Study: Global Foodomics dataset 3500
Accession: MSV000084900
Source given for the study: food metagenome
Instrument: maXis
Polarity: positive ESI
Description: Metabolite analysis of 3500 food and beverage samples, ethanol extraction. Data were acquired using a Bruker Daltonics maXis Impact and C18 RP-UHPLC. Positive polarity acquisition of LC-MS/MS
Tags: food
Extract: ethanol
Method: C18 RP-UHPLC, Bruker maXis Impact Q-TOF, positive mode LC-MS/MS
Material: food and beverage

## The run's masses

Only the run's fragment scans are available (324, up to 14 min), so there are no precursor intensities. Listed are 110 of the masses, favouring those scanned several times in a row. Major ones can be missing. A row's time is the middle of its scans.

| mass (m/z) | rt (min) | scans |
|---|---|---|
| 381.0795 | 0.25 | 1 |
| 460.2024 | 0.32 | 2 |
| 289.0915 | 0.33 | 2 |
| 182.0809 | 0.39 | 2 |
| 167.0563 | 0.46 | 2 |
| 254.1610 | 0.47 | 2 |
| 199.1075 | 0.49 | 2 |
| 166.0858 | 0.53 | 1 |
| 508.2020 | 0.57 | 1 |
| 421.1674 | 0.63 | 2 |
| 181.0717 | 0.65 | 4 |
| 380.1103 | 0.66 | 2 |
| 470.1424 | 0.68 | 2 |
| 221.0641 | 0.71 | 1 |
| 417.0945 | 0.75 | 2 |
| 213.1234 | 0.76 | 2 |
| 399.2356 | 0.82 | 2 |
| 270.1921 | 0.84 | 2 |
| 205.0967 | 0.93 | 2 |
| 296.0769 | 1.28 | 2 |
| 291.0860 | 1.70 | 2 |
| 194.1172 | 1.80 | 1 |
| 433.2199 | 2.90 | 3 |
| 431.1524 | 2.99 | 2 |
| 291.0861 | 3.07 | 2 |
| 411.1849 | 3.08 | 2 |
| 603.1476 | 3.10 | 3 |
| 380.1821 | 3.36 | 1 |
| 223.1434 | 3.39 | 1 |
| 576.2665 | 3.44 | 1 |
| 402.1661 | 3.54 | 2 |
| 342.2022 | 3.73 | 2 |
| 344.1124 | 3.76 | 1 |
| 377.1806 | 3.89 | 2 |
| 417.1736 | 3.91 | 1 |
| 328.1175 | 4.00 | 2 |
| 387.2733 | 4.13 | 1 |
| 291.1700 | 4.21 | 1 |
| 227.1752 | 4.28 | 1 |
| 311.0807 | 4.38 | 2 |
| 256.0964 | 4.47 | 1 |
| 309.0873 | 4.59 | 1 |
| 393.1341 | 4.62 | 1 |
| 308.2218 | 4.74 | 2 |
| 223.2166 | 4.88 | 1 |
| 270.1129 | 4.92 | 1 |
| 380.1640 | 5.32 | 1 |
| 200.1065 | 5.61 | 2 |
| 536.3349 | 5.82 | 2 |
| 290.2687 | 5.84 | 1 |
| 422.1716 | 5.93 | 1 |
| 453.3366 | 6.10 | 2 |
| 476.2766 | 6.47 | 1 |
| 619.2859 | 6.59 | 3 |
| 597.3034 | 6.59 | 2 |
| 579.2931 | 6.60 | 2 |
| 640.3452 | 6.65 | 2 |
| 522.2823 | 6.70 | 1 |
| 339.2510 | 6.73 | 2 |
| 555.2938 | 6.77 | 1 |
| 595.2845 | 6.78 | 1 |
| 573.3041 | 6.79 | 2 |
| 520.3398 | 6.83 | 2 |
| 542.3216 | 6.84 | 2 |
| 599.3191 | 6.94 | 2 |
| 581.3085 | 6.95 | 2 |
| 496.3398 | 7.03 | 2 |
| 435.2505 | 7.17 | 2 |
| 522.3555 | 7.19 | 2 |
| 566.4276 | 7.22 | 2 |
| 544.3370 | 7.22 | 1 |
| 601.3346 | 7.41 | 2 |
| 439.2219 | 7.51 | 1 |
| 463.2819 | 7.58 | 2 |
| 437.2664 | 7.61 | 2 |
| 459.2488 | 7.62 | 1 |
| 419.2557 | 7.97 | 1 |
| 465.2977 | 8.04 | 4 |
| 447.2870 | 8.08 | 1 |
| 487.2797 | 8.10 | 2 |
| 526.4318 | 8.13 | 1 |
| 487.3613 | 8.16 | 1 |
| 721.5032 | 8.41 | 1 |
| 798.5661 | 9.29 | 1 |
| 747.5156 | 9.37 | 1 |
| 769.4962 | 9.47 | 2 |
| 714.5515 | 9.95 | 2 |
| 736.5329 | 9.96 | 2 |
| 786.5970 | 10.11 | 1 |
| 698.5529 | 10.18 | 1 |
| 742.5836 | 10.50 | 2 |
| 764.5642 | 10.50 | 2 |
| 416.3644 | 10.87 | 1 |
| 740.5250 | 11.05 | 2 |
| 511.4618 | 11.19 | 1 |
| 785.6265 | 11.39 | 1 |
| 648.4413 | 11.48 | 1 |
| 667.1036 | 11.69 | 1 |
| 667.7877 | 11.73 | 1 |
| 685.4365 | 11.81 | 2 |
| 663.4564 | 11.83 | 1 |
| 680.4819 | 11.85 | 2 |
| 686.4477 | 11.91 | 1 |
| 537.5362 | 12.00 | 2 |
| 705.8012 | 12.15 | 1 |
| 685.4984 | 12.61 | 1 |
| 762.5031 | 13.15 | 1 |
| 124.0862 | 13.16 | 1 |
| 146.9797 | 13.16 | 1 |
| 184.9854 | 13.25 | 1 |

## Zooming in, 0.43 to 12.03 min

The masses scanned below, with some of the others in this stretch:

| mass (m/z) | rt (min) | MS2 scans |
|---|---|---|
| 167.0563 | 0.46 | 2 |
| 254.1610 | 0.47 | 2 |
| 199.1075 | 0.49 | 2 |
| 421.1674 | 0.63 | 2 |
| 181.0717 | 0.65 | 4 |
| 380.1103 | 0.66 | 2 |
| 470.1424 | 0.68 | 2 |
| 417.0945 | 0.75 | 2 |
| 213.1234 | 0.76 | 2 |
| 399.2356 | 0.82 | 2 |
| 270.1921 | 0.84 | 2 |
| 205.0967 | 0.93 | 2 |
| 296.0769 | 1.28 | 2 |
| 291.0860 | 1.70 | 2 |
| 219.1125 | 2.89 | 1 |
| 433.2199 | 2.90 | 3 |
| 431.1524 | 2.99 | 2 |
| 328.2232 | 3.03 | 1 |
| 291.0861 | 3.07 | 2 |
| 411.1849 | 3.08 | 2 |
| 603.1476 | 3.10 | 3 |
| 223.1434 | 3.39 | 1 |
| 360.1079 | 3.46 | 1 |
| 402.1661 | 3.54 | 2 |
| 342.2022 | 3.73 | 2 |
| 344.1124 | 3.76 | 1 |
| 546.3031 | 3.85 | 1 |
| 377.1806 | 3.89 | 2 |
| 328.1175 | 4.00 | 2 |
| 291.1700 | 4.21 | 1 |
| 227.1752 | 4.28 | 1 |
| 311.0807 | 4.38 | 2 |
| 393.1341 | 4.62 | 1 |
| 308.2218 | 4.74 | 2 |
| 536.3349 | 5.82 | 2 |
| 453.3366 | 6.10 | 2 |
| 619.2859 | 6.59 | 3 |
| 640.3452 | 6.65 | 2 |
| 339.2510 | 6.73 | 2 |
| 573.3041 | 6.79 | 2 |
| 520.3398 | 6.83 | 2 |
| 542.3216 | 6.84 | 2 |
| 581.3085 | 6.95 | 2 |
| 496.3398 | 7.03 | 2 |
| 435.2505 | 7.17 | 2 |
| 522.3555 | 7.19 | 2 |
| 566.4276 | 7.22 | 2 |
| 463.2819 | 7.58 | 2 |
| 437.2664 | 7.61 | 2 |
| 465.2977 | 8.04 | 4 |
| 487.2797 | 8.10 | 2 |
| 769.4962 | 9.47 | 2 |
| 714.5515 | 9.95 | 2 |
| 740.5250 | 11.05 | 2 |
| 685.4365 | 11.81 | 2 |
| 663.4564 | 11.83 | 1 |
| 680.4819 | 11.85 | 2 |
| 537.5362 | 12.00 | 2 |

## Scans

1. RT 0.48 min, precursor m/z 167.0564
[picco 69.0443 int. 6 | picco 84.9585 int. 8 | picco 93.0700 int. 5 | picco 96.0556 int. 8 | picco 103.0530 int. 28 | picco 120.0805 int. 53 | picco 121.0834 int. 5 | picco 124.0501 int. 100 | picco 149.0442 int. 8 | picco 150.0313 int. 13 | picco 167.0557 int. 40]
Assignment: C6H7N4O2+; most likely C6H6N4O2 as [M+H]+. No structure assigned. Estimated probability 0.98. Likely class: Imidazopyrimidines.
Chance of each structure for C6H6N4O2 [M+H]+:
  7-methylxanthine, Cn1cnc2nc(O)nc(O)c21 (48%)
  3-Methylxanthine, Cn1c(=O)[nH]c(=O)c2[nH]cnc21 (7%)
  9-Methylxanthine, Cn1cnc2c(=O)[nH]c(=O)[nH]c21 (4%)
  none of these (41%)
Fragment ions:
  69.0443 C3H5N2+ loss of C3H2N2O2
  96.0556 C4H6N3+ loss of C2HNO2
  124.0501 C5H6N3O+ loss of HNCO
  149.0442 C6H5N4O+ loss of H2O
  167.0557 C6H7N4O2+ (precursor)

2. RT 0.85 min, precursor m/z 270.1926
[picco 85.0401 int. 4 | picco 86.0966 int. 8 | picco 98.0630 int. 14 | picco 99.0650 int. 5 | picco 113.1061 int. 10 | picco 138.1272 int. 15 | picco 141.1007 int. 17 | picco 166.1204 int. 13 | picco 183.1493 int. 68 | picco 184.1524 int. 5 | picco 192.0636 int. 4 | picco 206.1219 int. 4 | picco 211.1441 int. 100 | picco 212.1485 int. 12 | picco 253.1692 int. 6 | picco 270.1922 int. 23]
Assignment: C12H24N5O2+; most likely C12H23N5O2 as [M+H]+. No structure assigned. Estimated probability 0.86.
Chance of each structure for C12H23N5O2 [M+H]+:
  cyclo(L-Leu-Arg), CC(C)CC1NC(=O)C(CCCNC(=N)N)NC1=O (43%)
  CCC(C)C1NC(=O)C(CCCNC(=N)N)NC1=O (in silico) (6%)
  none of these (51%)
Fragment ions:
  85.0401 C3H5N2O+
  86.0966 C5H12N+
  113.1061 C6H13N2+
  138.1272 C9H16N+
  166.1204 C8H14N4+•
  183.1493 C10H19N2O+ loss of C2H5N3O
  211.1441 C11H19N2O2+ loss of CH5N3
  270.1922 C12H24N5O2+ (precursor)

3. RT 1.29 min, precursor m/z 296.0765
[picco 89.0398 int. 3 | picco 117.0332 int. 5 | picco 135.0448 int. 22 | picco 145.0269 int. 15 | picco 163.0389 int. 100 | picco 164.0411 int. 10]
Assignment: The ion is C13H14NO7+. Estimated probability 1.00. Likely class: Carboxylic acids and derivatives.
Fragment ions:
  117.0332 C8H5O+
  145.0269 C9H5O2+
  163.0389 C9H7O3+

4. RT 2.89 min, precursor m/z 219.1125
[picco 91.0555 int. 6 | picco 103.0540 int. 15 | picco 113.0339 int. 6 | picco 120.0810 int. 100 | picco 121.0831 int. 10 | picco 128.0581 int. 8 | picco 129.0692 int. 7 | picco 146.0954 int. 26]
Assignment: C12H15N2O2+; most likely C12H14N2O2 as [M+H]+. No structure assigned. Estimated probability 1.00. Likely class: Carboxylic acids and derivatives.
Chance of each structure for C12H14N2O2 [M+H]+:
  Cyclo(L-Phe-Ala), CC1NC(=O)C(Cc2ccccc2)NC1=O (45%)
  none of these (55%)
Fragment ions:
  103.0540 C8H7+
  113.0339 C4H5N2O2+
  120.0810 C8H10N+ loss of C4H5NO2
  129.0692 C10H9+ loss of C2H6N2O2
  146.0954 C10H12N+ loss of C2H3NO2

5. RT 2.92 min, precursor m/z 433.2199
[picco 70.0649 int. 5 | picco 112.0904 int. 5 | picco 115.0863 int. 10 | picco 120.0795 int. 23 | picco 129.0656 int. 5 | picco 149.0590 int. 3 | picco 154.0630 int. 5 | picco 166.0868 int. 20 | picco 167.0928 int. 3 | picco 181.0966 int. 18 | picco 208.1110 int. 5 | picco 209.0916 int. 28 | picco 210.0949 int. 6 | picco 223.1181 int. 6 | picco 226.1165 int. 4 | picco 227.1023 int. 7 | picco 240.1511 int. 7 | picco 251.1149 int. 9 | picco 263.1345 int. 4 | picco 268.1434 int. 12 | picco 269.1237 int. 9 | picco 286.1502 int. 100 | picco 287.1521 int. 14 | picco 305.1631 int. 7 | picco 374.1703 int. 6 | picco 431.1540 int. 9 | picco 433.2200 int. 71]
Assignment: C20H29N6O5+; most likely C20H28N6O5 as [M+H]+. No structure assigned. Estimated probability 0.97. Likely class: Polypeptides.
Chance of each structure:
  N=C(N)NCCCC(NC(=O)C1CCC(=O)N1)C(=O)NC(Cc1ccccc1)C(=O)O as [M+H]+ (in silico) (14%)
  Glu-Arg-Phe, NC(N)=NCCCC(NC(=O)C(N)CCC(=O)O)C(=O)NC(Cc1ccccc1)C(=O)O as [M+H-H2O]+ (4%)
  none of these (82%)
Fragment ions:
  70.0649 C4H8N+
  115.0863 C5H11N2O+
  120.0795 C8H10N+
  129.0656 C5H9N2O2+
  181.0966 C9H13N2O2+
  208.1110 C15H14N+
  209.0916 C10H13N2O3+
  223.1181 C10H15N4O2+
  263.1345 C9H19N4O5+
  268.1434 C16H18N3O+
  269.1237 C11H17N4O4+
  286.1502 C11H20N5O4+
  374.1703 C19H24N3O5+ loss of CH5N3
  433.2200 C20H29N6O5+ (precursor)

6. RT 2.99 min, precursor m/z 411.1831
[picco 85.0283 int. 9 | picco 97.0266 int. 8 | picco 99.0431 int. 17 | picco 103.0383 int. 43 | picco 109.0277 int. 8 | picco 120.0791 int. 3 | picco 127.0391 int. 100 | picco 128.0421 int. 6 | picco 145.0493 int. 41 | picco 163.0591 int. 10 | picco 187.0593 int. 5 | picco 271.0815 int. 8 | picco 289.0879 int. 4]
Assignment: C17H31O11+; most likely C17H30O11 as [M+H]+. No structure assigned. Estimated probability 0.97.
Chance of each structure for C17H30O11 [M+H]+:
  CC(O)CC(C)OC1OC(COC(=O)CC(C)(O)CC(=O)O)C(O)C(O)C1O (in silico) (13%)
  none of these (87%)
Fragment ions:
  85.0283 C4H5O2+
  99.0431 C5H7O2+
  103.0383 C4H7O3+
  109.0277 C6H5O2+
  127.0391 C6H7O3+
  145.0493 C6H9O4+
  163.0591 C6H11O5+
  187.0593 C8H11O5+

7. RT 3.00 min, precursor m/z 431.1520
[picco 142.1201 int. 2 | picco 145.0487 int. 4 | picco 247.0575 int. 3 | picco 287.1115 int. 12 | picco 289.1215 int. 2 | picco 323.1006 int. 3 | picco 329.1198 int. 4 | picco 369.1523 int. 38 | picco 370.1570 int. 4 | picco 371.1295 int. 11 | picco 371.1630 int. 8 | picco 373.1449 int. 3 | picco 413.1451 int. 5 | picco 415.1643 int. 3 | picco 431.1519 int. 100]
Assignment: C17H28NaO11+; most likely C17H28O11 as [M+Na]+. No structure assigned. Estimated probability 0.97. Likely class: Saccharolipids.
Fragment ions:
  145.0487 C6H9O4+
  287.1115 C13H19O7+
  369.1523 C16H26NaO8+ loss of CH2O3
  371.1295 C15H24NaO9+ loss of C2H4O2
  373.1449 C15H26NaO9+ loss of C2H2O2
  431.1519 C17H28NaO11+ (precursor)

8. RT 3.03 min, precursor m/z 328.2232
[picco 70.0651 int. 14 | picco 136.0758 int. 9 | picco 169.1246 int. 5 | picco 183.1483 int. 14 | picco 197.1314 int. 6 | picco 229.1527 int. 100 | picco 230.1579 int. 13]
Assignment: C16H30N3O4+; most likely C16H29N3O4 as [M+H]+. No structure assigned. Estimated probability 0.96. Likely class: Carboxylic acids and derivatives.
Chance of each structure for C16H29N3O4 [M+H]+:
  Diprotin B, CC(C)CC(NC(=O)C1CCCN1C(=O)C(N)C(C)C)C(=O)O (50%)
  CCC(C)C(NC(=O)C1CCCN1C(=O)C(N)C(C)C)C(=O)O (31%)
  none of these (19%)
Fragment ions:
  70.0651 C4H8N+
  136.0758 C8H10NO+
  183.1483 C10H19N2O+
  197.1314 C15H17+
  229.1527 C11H21N2O3+ loss of C5H9NO

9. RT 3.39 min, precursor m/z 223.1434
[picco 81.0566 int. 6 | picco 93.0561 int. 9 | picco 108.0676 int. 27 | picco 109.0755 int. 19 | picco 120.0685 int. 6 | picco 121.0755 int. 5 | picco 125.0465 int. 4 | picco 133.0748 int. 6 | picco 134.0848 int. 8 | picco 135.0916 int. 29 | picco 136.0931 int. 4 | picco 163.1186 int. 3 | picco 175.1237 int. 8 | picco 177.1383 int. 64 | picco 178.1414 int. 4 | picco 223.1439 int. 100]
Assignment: The ion is C12H19N2O2+. Estimated probability 1.00. Likely class: Carboxylic acids and derivatives.
Fragment ions:
  93.0561 C6H7N+•
  108.0676 C6H8N2+•
  109.0755 C6H9N2+
  121.0755 C7H9N2+
  133.0748 C8H9N2+ loss of C4H10O2
  135.0916 C8H11N2+ loss of C4H8O2
  177.1383 C11H17N2+ loss of CH2O2
  223.1439 C12H19N2O2+ (precursor)

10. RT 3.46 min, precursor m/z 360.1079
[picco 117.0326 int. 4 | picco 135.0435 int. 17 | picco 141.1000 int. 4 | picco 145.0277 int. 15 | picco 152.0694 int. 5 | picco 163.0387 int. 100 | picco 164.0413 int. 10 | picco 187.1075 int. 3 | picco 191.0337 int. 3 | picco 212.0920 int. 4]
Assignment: The ion is C18H18NO7+. Estimated probability 1.00. Likely class: Carboxylic acids and derivatives.
Fragment ions:
  135.0435 C8H7O2+
  145.0277 C9H5O2+
  152.0694 C8H10NO2+
  163.0387 C9H7O3+

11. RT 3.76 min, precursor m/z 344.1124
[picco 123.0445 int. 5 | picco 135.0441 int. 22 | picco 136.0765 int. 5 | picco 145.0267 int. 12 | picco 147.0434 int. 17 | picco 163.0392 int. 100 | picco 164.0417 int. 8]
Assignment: The ion is C18H18NO6+. Estimated probability 1.00.
Fragment ions:
  123.0445 C7H7O2+
  135.0441 C8H7O2+
  147.0434 C9H7O2+
  163.0392 C9H7O3+

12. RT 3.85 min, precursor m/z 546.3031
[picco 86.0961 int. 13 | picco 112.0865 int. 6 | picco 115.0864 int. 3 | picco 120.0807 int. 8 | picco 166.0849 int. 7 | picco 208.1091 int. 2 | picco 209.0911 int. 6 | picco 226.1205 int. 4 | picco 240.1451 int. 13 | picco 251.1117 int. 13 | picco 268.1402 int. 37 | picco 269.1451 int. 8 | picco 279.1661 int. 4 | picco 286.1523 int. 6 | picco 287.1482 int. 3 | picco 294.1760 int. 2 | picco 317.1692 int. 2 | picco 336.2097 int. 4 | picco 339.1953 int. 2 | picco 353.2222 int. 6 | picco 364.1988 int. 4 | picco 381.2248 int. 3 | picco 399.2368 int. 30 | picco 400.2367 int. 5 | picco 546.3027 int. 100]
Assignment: C26H40N7O6+; most likely C26H39N7O6 as [M+H]+. No structure assigned. Estimated probability 0.97.
Chance of each structure for C26H39N7O6 [M+H]+:
  CC(C)CC(NC(=O)C(CCCNC(=N)N)NC(=O)C1CCC(=O)N1)C(=O)NC(Cc1ccccc1)C(=O)O (in silico) (9%)
  CCC(C)C(NC(=O)C(CCCNC(=N)N)NC(=O)C1CCC(=O)N1)C(=O)NC(Cc1ccccc1)C(=O)O (in silico) (8%)
  none of these (83%)
Fragment ions:
  86.0961 C5H12N+
  112.0865 C5H10N3+
  115.0864 C5H11N2O+
  120.0807 C8H10N+
  166.0849 C9H12NO2+
  209.0911 C10H13N2O3+
  240.1451 C10H18N5O2+
  268.1402 C11H18N5O3+
  279.1661 C10H23N4O5+
  294.1760 C10H24N5O5+
  353.2222 C22H29N2O2+
  399.2368 C22H31N4O3+
  546.3027 C26H40N7O6+ (precursor)

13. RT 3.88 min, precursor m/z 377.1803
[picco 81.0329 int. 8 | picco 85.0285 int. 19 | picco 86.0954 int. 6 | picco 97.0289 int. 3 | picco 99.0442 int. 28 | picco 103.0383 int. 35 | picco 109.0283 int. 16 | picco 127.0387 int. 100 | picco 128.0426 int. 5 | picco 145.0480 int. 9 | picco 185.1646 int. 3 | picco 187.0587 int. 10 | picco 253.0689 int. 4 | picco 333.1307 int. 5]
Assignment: The ion is C17H29O9+. Estimated probability 0.93.
Chance of each structure for C17H30O10 [M+H-H2O]+:
  CCCC(C)OC1OC(COC(=O)CC(C)(O)CC(=O)O)C(O)C(O)C1O (11%)
  none of these (89%)
Fragment ions:
  81.0329 C5H5O+
  85.0285 C4H5O2+
  99.0442 C5H7O2+
  103.0383 C4H7O3+
  109.0283 C6H5O2+
  127.0387 C6H7O3+
  145.0480 C6H9O4+
  187.0587 C8H11O5+

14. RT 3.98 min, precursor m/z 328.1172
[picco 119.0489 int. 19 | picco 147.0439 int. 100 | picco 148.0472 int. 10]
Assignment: [M+H]+ of N-Coumaroyltyrosine (C18H17NO5); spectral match. O=C(O)C(Cc1ccc(O)cc1)N=C(O)C=Cc1ccc(O)cc1 The spectrum does not separate it from O=C(CCc1ccc(O)cc1)N=C(Cc1ccc(O)cc1)C(=O)O. Compound class: Organic acids and derivatives / Carboxylic acids and derivatives.
Fragment ions:
  119.0489 C8H7O+
  147.0439 C9H7O2+

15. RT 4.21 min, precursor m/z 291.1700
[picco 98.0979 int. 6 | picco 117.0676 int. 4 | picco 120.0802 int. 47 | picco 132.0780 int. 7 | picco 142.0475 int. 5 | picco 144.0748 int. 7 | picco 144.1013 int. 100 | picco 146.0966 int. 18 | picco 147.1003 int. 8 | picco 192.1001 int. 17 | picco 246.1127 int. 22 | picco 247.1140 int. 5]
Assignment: C16H23N2O3+; most likely C16H22N2O3 as [M+H]+. No structure assigned. Estimated probability 0.87.
Fragment ions:
  120.0802 C8H10N+
  144.1013 C7H14NO2+
  146.0966 C10H12N+
  192.1001 C11H14NO2+ loss of C5H9NO
  246.1127 C14H16NO3+ loss of C2H7N

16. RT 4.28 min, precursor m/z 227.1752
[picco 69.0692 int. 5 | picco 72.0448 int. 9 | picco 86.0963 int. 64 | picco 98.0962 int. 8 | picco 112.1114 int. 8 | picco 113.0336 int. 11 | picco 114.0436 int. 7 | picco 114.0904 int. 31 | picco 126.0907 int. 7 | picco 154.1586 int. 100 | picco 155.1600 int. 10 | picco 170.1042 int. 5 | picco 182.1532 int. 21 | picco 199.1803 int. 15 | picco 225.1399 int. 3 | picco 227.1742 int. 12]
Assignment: The ion is C12H23N2O2+. Estimated probability 1.00. Likely class: Carboxylic acids and derivatives.
Fragment ions:
  69.0692 C5H9+
  72.0448 C3H6NO+
  86.0963 C5H12N+
  98.0962 C6H12N+
  112.1114 C7H14N+
  113.0336 C4H5N2O2+
  114.0904 C6H12NO+
  126.0907 C7H12NO+
  154.1586 C10H20N+ loss of C2H3NO2
  182.1532 C11H20NO+ loss of CH3NO
  199.1803 C11H23N2O+ loss of CO
  227.1742 C12H23N2O2+ (precursor)

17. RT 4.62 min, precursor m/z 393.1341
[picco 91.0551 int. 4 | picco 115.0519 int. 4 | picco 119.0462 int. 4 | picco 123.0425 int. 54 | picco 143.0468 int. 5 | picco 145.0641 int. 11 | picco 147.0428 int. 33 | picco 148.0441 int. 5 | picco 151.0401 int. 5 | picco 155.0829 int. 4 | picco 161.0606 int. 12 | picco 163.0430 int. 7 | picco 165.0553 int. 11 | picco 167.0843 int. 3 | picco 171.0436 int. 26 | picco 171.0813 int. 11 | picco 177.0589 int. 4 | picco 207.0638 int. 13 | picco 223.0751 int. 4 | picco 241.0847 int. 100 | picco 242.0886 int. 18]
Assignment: C23H21O6+; most likely C23H20O6 as [M+H]+. No structure assigned. Estimated probability 0.98. Likely class: Flavonoids.
Chance of each structure for C23H20O6 [M+H]+:
  Oc1ccc(C2Oc3c(C=Cc4ccccc4)c(O)cc(O)c3CC2O)cc1O (in silico) (17%)
  none of these (83%)
Fragment ions:
  123.0425 C7H7O2+
  145.0641 C10H9O+
  147.0428 C9H7O2+
  171.0436 C11H7O2+
  207.0638 C11H11O4+
  241.0847 C15H13O3+

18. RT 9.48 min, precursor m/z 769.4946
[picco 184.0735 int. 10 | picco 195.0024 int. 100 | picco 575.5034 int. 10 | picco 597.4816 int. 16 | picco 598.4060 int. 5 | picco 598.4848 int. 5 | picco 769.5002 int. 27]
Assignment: Ion formula probably C40H75NaO10P+.
Fragment ions:
  195.0024 C3H9NaO6P+
  575.5034 C37H67O4+
  769.5002 C40H75NaO10P+ (precursor)

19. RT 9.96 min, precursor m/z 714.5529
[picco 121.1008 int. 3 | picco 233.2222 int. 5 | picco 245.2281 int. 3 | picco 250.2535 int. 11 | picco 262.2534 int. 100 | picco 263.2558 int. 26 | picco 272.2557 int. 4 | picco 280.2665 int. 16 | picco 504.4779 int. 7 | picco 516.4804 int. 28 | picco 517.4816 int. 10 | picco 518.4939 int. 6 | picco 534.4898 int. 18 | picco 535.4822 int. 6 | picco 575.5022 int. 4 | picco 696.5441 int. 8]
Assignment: A weak lead: HexCer 34:2;O3, C40H75NO9, [M+H]+. Estimated probability 0.53.
Fragment ions:
  250.2535 C17H32N+
  262.2534 C18H32N+
  272.2557 C16H34NO2+
  504.4779 C33H62NO2+
  518.4939 C34H64NO2+
  535.4822 C38H63O+
  575.5022 C37H67O4+

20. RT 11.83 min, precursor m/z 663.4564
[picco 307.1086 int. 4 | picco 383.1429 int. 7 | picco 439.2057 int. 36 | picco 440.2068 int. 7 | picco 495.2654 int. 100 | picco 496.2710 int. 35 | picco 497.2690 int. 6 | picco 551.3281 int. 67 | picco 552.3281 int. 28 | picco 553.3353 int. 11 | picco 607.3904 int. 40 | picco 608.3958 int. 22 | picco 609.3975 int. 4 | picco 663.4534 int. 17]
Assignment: Level 2: Tris(2,4-di-tert-butylphenyl)phosphate | C42H63O4P | [M+H]+ | CC(C)(C)c1ccc(OP(=O)(Oc2ccc(C(C)(C)C)cc2C(C)(C)C)Oc2ccc(C(C)(C)C)cc2C(C)(C)C)c(C(C)(C)C)c1 Regioisomers cannot be ruled out by MS2. (Organic acids and derivatives / Organic phosphoric acids and derivatives).
Fragment ions:
  495.2654 C30H40O4P+
  551.3281 C34H48O4P+
  607.3904 C38H56O4P+ loss of C4H8
  608.3958 C38H57O4P+•
  663.4534 C42H64O4P+ (precursor)

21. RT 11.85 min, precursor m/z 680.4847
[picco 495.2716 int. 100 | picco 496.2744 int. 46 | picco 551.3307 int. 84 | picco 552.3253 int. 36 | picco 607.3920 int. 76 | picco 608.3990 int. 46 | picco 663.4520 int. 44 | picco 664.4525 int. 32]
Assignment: Elutes with scan 20, and the two masses fit one molecule, C42H63O4P, as [M+H]+ there and [M+NH4]+ here. So this ion is probably C42H67NO4P+.

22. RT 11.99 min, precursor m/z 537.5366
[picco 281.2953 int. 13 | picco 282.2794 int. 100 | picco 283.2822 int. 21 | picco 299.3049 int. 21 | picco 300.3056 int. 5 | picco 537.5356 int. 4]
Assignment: [M+H]+ of C34H68N2O2; a weak lead is N-[2-(hexadecanoylamino)ethyl]hexadecanamide, CCCCCCCCCCCCCCCC(=O)NCCNC(=O)CCCCCCCCCCCCCCC or something close to it. Estimated probability 0.68. Likely class: Fatty Acyls.
Fragment ions:
  281.2953 C18H37N2+
  282.2794 C18H36NO+
  299.3049 C18H39N2O+
  537.5356 C34H69N2O2+ (precursor)

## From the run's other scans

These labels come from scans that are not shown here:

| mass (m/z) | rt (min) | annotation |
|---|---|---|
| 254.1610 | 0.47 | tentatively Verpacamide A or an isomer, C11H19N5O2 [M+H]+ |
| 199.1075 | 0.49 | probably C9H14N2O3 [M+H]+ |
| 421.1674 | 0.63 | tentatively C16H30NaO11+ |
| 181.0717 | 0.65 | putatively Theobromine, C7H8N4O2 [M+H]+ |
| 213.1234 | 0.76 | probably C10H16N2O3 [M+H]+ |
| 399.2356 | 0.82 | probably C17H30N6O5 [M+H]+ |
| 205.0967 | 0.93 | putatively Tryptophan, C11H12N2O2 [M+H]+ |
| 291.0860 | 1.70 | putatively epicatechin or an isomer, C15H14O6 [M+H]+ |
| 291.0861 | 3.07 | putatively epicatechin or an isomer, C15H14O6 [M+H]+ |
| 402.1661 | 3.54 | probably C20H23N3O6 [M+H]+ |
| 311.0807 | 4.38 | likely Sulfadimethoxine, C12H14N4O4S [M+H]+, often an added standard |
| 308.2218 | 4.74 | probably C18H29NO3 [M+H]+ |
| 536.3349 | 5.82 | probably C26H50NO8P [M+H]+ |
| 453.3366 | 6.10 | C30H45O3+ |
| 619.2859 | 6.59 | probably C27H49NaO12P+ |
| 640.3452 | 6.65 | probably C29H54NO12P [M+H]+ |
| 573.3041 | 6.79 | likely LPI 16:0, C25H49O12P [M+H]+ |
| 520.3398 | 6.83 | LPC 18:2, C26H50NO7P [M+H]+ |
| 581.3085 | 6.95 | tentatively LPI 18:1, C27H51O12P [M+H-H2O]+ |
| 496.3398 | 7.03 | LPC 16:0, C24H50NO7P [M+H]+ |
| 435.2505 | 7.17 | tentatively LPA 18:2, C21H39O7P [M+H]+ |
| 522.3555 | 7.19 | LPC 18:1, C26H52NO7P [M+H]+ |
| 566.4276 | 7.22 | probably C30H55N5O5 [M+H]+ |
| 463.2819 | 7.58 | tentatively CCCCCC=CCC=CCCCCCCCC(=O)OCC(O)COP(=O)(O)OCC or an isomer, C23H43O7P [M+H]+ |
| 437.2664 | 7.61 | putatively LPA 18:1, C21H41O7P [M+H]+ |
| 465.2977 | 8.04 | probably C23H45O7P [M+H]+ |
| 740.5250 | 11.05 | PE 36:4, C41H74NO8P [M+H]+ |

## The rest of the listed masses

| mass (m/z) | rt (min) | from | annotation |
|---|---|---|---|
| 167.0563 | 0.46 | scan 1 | probably C6H6N4O2 [M+H]+ |
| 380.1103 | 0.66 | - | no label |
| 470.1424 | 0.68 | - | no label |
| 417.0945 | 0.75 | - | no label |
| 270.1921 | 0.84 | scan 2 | probably C12H23N5O2 [M+H]+ |
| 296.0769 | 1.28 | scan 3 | C13H14NO7+ |
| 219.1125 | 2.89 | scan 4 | probably C12H14N2O2 [M+H]+ |
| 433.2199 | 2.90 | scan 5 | probably C20H28N6O5 [M+H]+ |
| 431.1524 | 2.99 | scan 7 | probably C17H28O11 [M+Na]+ |
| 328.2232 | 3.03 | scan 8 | probably C16H29N3O4 [M+H]+ |
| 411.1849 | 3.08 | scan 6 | probably C17H30O11 [M+H]+ |
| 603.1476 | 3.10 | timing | probably [2M+Na]+ of the molecule that gives 291.0861 (putatively epicatechin or an isomer) |
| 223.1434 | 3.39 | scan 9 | C12H19N2O2+ |
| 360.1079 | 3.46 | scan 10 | C18H18NO7+ |
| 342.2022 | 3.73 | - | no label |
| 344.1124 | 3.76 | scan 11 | C18H18NO6+ |
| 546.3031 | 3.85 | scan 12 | probably C26H39N7O6 [M+H]+ |
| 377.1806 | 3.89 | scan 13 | C17H29O9+ |
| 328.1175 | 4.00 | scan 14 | putatively N-Coumaroyltyrosine or an isomer, C18H17NO5 [M+H]+ |
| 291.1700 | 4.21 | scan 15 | probably C16H22N2O3 [M+H]+ |
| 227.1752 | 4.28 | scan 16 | C12H23N2O2+ |
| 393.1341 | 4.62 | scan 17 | probably C23H20O6 [M+H]+ |
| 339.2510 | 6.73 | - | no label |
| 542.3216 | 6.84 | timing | probably [M+Na]+ of the molecule that gives 520.3398 (LPC 18:2) |
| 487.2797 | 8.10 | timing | probably [M+Na]+ of the molecule that gives 465.2977 (C23H45O7P) |
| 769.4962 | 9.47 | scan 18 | tentatively C40H75NaO10P+ |
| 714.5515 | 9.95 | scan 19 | tentatively HexCer 34:2;O3, C40H75NO9 [M+H]+ |
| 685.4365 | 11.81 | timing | probably [M+Na]+ of the molecule that gives 663.4564 (putatively Tris(2,4-di-tert-butylphenyl)phosphate), usually a lab contaminant |
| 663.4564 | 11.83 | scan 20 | putatively Tris(2,4-di-tert-butylphenyl)phosphate, C42H63O4P [M+H]+, usually a lab contaminant |
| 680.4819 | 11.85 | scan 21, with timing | probably [M+NH4]+ of the molecule that gives 663.4564 (putatively Tris(2,4-di-tert-butylphenyl)phosphate), usually a lab contaminant |
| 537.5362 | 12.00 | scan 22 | tentatively N-[2-(hexadecanoylamino)ethyl]hexadecanamide or an isomer, C34H68N2O2 [M+H]+, usually a lab contaminant |

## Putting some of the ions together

- At 3.07 min, 2 masses probably come from one molecule, putatively epicatechin or an isomer (C15H14O6): 291.0861 [M+H]+ and 603.1476 [2M+Na]+.
- At 6.83 min, 2 masses probably come from one molecule, LPC 18:2 (C26H50NO7P): 520.3398 [M+H]+ and 542.3216 [M+Na]+.
- At 8.04 min, 2 masses probably come from one molecule, C23H45O7P: 465.2977 [M+H]+ and 487.2797 [M+Na]+.
- At 11.83 min, 3 masses probably come from one molecule, putatively Tris(2,4-di-tert-butylphenyl)phosphate (C42H63O4P), usually a lab contaminant: 663.4564 [M+H]+, 685.4365 [M+Na]+ and 680.4819 [M+NH4]+.